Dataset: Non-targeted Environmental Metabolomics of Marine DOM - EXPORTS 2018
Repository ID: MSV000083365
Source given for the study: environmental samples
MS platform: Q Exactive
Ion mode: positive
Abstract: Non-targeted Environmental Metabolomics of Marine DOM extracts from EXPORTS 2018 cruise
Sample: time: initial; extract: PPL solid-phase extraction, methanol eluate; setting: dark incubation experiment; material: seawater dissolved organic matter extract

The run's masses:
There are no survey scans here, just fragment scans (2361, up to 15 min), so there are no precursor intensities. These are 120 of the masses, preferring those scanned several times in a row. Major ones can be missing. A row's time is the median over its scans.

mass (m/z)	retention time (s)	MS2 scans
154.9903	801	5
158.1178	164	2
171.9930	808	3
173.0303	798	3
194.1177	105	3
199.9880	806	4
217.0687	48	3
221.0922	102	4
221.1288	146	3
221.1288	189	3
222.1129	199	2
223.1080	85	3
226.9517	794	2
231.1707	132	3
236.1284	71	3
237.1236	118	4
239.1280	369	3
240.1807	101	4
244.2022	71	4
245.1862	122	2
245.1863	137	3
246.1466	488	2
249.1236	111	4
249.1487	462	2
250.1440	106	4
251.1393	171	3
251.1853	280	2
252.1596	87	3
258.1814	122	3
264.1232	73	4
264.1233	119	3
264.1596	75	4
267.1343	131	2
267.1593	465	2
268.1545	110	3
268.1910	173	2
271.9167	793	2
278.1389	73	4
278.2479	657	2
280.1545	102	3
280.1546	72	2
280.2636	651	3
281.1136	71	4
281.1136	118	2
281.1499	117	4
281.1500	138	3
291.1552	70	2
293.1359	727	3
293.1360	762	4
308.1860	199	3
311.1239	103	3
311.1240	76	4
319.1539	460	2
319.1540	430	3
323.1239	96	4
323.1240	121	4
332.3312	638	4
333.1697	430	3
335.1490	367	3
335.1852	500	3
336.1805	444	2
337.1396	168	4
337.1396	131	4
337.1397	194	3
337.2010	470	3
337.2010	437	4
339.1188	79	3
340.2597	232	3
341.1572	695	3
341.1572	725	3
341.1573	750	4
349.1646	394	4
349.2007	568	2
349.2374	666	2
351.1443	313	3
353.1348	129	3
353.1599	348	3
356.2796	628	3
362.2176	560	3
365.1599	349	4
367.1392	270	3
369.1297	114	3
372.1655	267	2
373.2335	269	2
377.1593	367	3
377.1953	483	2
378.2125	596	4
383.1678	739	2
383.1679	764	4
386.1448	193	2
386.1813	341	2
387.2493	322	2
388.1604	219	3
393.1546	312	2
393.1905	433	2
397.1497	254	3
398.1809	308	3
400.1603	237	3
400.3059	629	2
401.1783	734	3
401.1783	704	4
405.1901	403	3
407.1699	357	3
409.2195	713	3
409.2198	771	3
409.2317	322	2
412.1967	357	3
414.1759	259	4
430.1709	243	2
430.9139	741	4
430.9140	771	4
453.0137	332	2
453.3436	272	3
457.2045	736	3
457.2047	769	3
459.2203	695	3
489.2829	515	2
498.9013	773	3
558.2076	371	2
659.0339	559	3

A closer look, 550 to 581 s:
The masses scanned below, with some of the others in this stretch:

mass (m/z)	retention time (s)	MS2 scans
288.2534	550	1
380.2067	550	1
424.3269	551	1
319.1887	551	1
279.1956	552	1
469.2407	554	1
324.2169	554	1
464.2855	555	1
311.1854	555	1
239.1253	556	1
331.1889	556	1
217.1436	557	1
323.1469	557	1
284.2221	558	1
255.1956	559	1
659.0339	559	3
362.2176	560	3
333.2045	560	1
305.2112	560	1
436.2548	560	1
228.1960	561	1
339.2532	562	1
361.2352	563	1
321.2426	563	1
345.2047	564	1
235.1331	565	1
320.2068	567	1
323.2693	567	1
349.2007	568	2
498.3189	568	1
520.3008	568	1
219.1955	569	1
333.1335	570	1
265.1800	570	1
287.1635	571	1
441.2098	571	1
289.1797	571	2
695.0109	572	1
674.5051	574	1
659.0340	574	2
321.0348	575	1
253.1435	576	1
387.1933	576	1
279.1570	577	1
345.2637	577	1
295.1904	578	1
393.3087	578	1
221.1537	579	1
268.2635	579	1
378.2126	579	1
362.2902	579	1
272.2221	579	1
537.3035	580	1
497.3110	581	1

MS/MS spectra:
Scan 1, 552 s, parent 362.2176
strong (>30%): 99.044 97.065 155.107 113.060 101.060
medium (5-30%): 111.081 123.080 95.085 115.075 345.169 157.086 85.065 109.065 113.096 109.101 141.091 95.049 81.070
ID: Likely formula C17H28O7 ([M+NH4]+, ion C17H32NO7+). Confidence 0.87.

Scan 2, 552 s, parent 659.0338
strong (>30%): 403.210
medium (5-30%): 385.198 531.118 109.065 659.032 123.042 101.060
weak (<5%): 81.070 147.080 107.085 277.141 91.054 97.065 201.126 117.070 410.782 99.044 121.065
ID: Low-mass fragments fit 109.065 C7H9O+, 101.060 C5H9O2+. No confident formula. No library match.

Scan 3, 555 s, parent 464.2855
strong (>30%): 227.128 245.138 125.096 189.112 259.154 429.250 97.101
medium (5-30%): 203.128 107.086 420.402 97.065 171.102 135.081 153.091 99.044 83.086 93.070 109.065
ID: Likely formula C22H38O9 ([M+NH4]+, ion C22H42NO9+). Confidence 0.98.
Chance of each structure for C22H38O9 [M+NH4]+: 5% COC(=O)CCCCCCCC(=O)OCC(O)COC(=O)CCCCCCCC(=O)O (in silico); 4% COC(=O)CCCCCCCC(=O)OC(CO)COC(=O)CCCCCCCC(=O)O (in silico); 4% COC(=O)CCCCCCCC(=O)OCC(CO)OC(=O)CCCCCCCC(=O)O (in silico); 87% not listed

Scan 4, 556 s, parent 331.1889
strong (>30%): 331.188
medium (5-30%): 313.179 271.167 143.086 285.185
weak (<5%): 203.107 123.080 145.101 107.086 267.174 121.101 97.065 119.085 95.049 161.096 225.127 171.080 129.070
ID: Losses from the precursor: H2O to 313.179, CH2O2 to 285.185, C2H4O2 to 271.167, CH2O2 + H2O to 267.174. Best ion formula, uncertain: C18H28NaO4+. A better scan would help confirm this. Confidence 0.72.

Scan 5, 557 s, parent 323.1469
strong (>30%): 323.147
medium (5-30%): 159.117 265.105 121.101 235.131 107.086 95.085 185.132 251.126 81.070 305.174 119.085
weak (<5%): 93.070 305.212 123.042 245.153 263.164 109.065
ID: Likely formula C15H24O6 ([M+Na]+, ion C15H24NaO6+). Confidence 0.91.

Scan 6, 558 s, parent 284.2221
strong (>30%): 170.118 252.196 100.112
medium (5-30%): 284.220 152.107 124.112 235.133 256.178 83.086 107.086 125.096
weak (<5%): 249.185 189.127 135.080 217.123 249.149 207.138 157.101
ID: Likely formula C16H29NO3 ([M+H]+, ion C16H30NO3+). Confidence 0.94.

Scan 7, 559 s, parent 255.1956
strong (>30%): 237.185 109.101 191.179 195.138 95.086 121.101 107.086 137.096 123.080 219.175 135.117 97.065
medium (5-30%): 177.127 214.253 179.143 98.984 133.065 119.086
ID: Composition C15H27O3+; not identified further. Confidence 1.00.

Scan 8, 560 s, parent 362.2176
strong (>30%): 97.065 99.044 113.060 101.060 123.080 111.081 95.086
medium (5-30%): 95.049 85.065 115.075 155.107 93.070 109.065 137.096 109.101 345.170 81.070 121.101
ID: Likely formula C17H28O7 ([M+NH4]+, ion C17H32NO7+). Confidence 0.83.

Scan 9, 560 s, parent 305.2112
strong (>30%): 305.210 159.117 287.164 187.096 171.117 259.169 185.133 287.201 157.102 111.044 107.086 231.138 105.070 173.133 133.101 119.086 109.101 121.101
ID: Composition C19H29O3+; not identified further. Confidence 1.00.

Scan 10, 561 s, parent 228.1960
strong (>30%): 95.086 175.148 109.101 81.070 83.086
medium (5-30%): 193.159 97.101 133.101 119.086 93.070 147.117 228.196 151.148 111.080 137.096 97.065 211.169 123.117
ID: Composition C13H26NO2+; not identified further. Confidence 1.00.

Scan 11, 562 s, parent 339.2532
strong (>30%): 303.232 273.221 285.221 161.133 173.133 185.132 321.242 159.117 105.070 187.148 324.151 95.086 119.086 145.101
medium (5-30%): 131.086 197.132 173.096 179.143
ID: Composition C20H35O4+; not identified further. Confidence 1.00.

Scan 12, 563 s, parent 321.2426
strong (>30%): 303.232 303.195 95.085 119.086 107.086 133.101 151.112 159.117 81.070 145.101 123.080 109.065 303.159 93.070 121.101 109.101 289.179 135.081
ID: Composition C20H33O3+; not identified further. Confidence 1.00.

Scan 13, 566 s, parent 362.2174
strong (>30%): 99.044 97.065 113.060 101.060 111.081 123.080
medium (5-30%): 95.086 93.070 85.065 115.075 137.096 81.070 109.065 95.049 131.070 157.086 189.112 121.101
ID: Composition C17H32NO7+; not identified further. Confidence 0.97.

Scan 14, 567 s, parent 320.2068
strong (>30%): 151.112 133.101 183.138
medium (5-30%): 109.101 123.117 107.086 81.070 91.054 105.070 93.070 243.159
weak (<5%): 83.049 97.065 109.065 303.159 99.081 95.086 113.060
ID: Likely formula C15H26O6 ([M+NH4]+, ion C15H30NO6+). Confidence 1.00.

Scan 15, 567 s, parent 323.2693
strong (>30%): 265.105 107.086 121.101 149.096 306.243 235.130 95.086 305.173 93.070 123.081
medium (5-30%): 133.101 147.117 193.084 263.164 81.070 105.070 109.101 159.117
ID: Losses from the precursor: NH3 to 306.243. Low-mass fragments fit 149.096 C10H13O+, 121.101 C9H13+, 107.086 C8H11+, 95.086 C7H11+, 93.070 C7H9+. No confident formula. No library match.

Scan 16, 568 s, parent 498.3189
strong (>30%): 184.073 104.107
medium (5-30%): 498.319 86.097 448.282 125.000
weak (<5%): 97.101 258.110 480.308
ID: Tentatively the lipid LPC 15:0;O (C23H48NO8P, [M+H]+). Confidence 0.88.

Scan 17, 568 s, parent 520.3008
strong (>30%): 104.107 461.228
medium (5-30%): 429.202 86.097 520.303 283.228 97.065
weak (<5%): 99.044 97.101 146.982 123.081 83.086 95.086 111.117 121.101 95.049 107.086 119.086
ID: Elutes with scan 16, and together they fit one molecule, C23H48NO8P, as [M+H]+ there and [M+Na]+ here. That would make the ion C23H48NNaO8P+.

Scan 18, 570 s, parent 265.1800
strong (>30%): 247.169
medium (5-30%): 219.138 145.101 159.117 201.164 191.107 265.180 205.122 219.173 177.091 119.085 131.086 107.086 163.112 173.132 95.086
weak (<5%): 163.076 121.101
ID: Composition C16H25O3+; not identified further. Confidence 0.99.

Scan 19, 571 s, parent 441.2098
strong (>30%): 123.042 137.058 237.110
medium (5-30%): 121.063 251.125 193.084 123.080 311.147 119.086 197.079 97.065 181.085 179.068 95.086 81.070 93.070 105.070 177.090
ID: Likely formula C20H34O9 ([M+Na]+, ion C20H34NaO9+). Confidence 0.77.

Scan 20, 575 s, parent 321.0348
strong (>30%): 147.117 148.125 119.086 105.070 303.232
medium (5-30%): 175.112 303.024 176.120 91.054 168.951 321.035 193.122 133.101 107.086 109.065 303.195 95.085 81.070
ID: Losses from the precursor: H2O to 303.024. Low-mass fragments fit 119.086 C9H11+, 109.065 C7H9O+, 107.086 C8H11+, 105.070 C8H9+, 91.054 C7H7+. Possible markers: 91.054 (benzyl or tropylium). No confident formula. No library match.

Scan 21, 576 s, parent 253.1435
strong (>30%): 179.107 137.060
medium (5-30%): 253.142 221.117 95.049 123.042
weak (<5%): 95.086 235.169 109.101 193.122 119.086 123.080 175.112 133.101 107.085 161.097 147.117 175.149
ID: Likely formula C14H20O4 ([M+H]+, ion C14H21O4+). Confidence 0.87.

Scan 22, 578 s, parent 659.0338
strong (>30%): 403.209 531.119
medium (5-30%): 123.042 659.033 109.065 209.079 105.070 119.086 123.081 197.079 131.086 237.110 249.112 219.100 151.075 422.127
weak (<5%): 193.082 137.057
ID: Low-mass fragments fit 151.075 C9H11O2+, 131.086 C10H11+, 119.086 C9H11+, 109.065 C7H9O+, 105.070 C8H9+. No confident formula. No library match.

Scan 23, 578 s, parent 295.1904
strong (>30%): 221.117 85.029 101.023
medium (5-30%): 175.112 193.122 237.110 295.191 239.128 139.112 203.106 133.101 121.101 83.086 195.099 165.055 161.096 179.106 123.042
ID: Likely formula C17H26O4 ([M+H]+, ion C17H27O4+). Confidence 0.84.

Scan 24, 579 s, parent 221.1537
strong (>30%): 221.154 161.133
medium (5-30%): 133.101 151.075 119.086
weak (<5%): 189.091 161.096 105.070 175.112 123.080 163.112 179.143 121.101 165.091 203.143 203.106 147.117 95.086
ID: Composition C14H21O2+; not identified further. Confidence 1.00.

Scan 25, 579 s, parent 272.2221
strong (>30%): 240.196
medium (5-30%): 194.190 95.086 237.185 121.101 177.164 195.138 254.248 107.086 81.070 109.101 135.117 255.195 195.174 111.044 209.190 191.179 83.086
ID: Composition C15H30NO3+; not identified further. Confidence 1.00.

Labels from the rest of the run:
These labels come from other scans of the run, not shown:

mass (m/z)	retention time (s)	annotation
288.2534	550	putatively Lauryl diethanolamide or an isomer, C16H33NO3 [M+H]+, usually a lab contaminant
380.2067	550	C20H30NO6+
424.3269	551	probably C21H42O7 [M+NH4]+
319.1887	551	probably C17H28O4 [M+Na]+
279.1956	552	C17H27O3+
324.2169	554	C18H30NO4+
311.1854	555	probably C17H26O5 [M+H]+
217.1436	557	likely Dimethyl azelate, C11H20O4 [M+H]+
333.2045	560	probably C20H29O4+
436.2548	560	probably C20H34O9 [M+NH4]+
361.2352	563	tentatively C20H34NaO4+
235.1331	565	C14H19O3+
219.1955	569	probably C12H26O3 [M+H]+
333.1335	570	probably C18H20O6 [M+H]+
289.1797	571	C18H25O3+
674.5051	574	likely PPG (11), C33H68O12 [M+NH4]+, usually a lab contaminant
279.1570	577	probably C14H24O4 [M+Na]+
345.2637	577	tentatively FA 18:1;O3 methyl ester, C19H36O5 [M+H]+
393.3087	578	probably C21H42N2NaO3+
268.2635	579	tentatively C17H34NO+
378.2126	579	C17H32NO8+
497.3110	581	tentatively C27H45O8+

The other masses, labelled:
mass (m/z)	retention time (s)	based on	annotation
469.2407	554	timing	probably [M+Na]+ of the molecule that gives 464.2855 (C22H38O9)
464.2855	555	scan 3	probably C22H38O9 [M+NH4]+
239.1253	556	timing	probably [M+Na]+ of the molecule that gives 217.1436 (likely Dimethyl azelate)
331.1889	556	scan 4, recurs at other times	tentatively C18H28NaO4+ (perhaps background, or a peak's tail)
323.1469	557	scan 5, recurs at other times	probably C15H24O6 [M+Na]+ (perhaps background, or a peak's tail)
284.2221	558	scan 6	probably C16H29NO3 [M+H]+
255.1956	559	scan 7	C15H27O3+
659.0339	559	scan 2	unassigned
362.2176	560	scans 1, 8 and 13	probably C17H28O7 [M+NH4]+
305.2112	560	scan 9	C19H29O3+
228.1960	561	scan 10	C13H26NO2+
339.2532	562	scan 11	C20H35O4+
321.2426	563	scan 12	C20H33O3+
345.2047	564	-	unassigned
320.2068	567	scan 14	probably C15H26O6 [M+NH4]+
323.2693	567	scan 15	unassigned
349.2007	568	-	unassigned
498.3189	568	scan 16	tentatively LPC 15:0;O, C23H48NO8P [M+H]+
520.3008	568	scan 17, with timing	probably [M+Na]+ of the molecule that gives 498.3189 (tentatively LPC 15:0;O)
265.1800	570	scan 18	C16H25O3+
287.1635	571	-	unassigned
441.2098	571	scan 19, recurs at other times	probably C20H34O9 [M+Na]+ (perhaps background, or a peak's tail)
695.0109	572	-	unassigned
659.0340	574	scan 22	unassigned
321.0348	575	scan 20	unassigned
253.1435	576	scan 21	probably C14H20O4 [M+H]+
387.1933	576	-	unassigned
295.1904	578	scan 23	probably C17H26O4 [M+H]+
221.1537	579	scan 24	C14H21O2+
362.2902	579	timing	probably [M+NH4]+ of the molecule that gives 345.2637 (tentatively FA 18:1;O3 methyl ester)
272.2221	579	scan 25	C15H30NO3+
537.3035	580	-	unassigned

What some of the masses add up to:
- At 555 s, 2 masses probably come from one molecule, C22H38O9: 464.2855 [M+NH4]+ and 469.2407 [M+Na]+.
- At 557 s, 2 masses probably come from one molecule, likely Dimethyl azelate (C11H20O4): 217.1436 [M+H]+ and 239.1253 [M+Na]+.
- At 568 s, 2 masses probably come from one molecule, tentatively LPC 15:0;O (C23H48NO8P): 498.3189 [M+H]+ and 520.3008 [M+Na]+.
- At 577 s, 2 masses probably come from one molecule, tentatively FA 18:1;O3 methyl ester (C19H36O5): 345.2637 [M+H]+ and 362.2902 [M+NH4]+.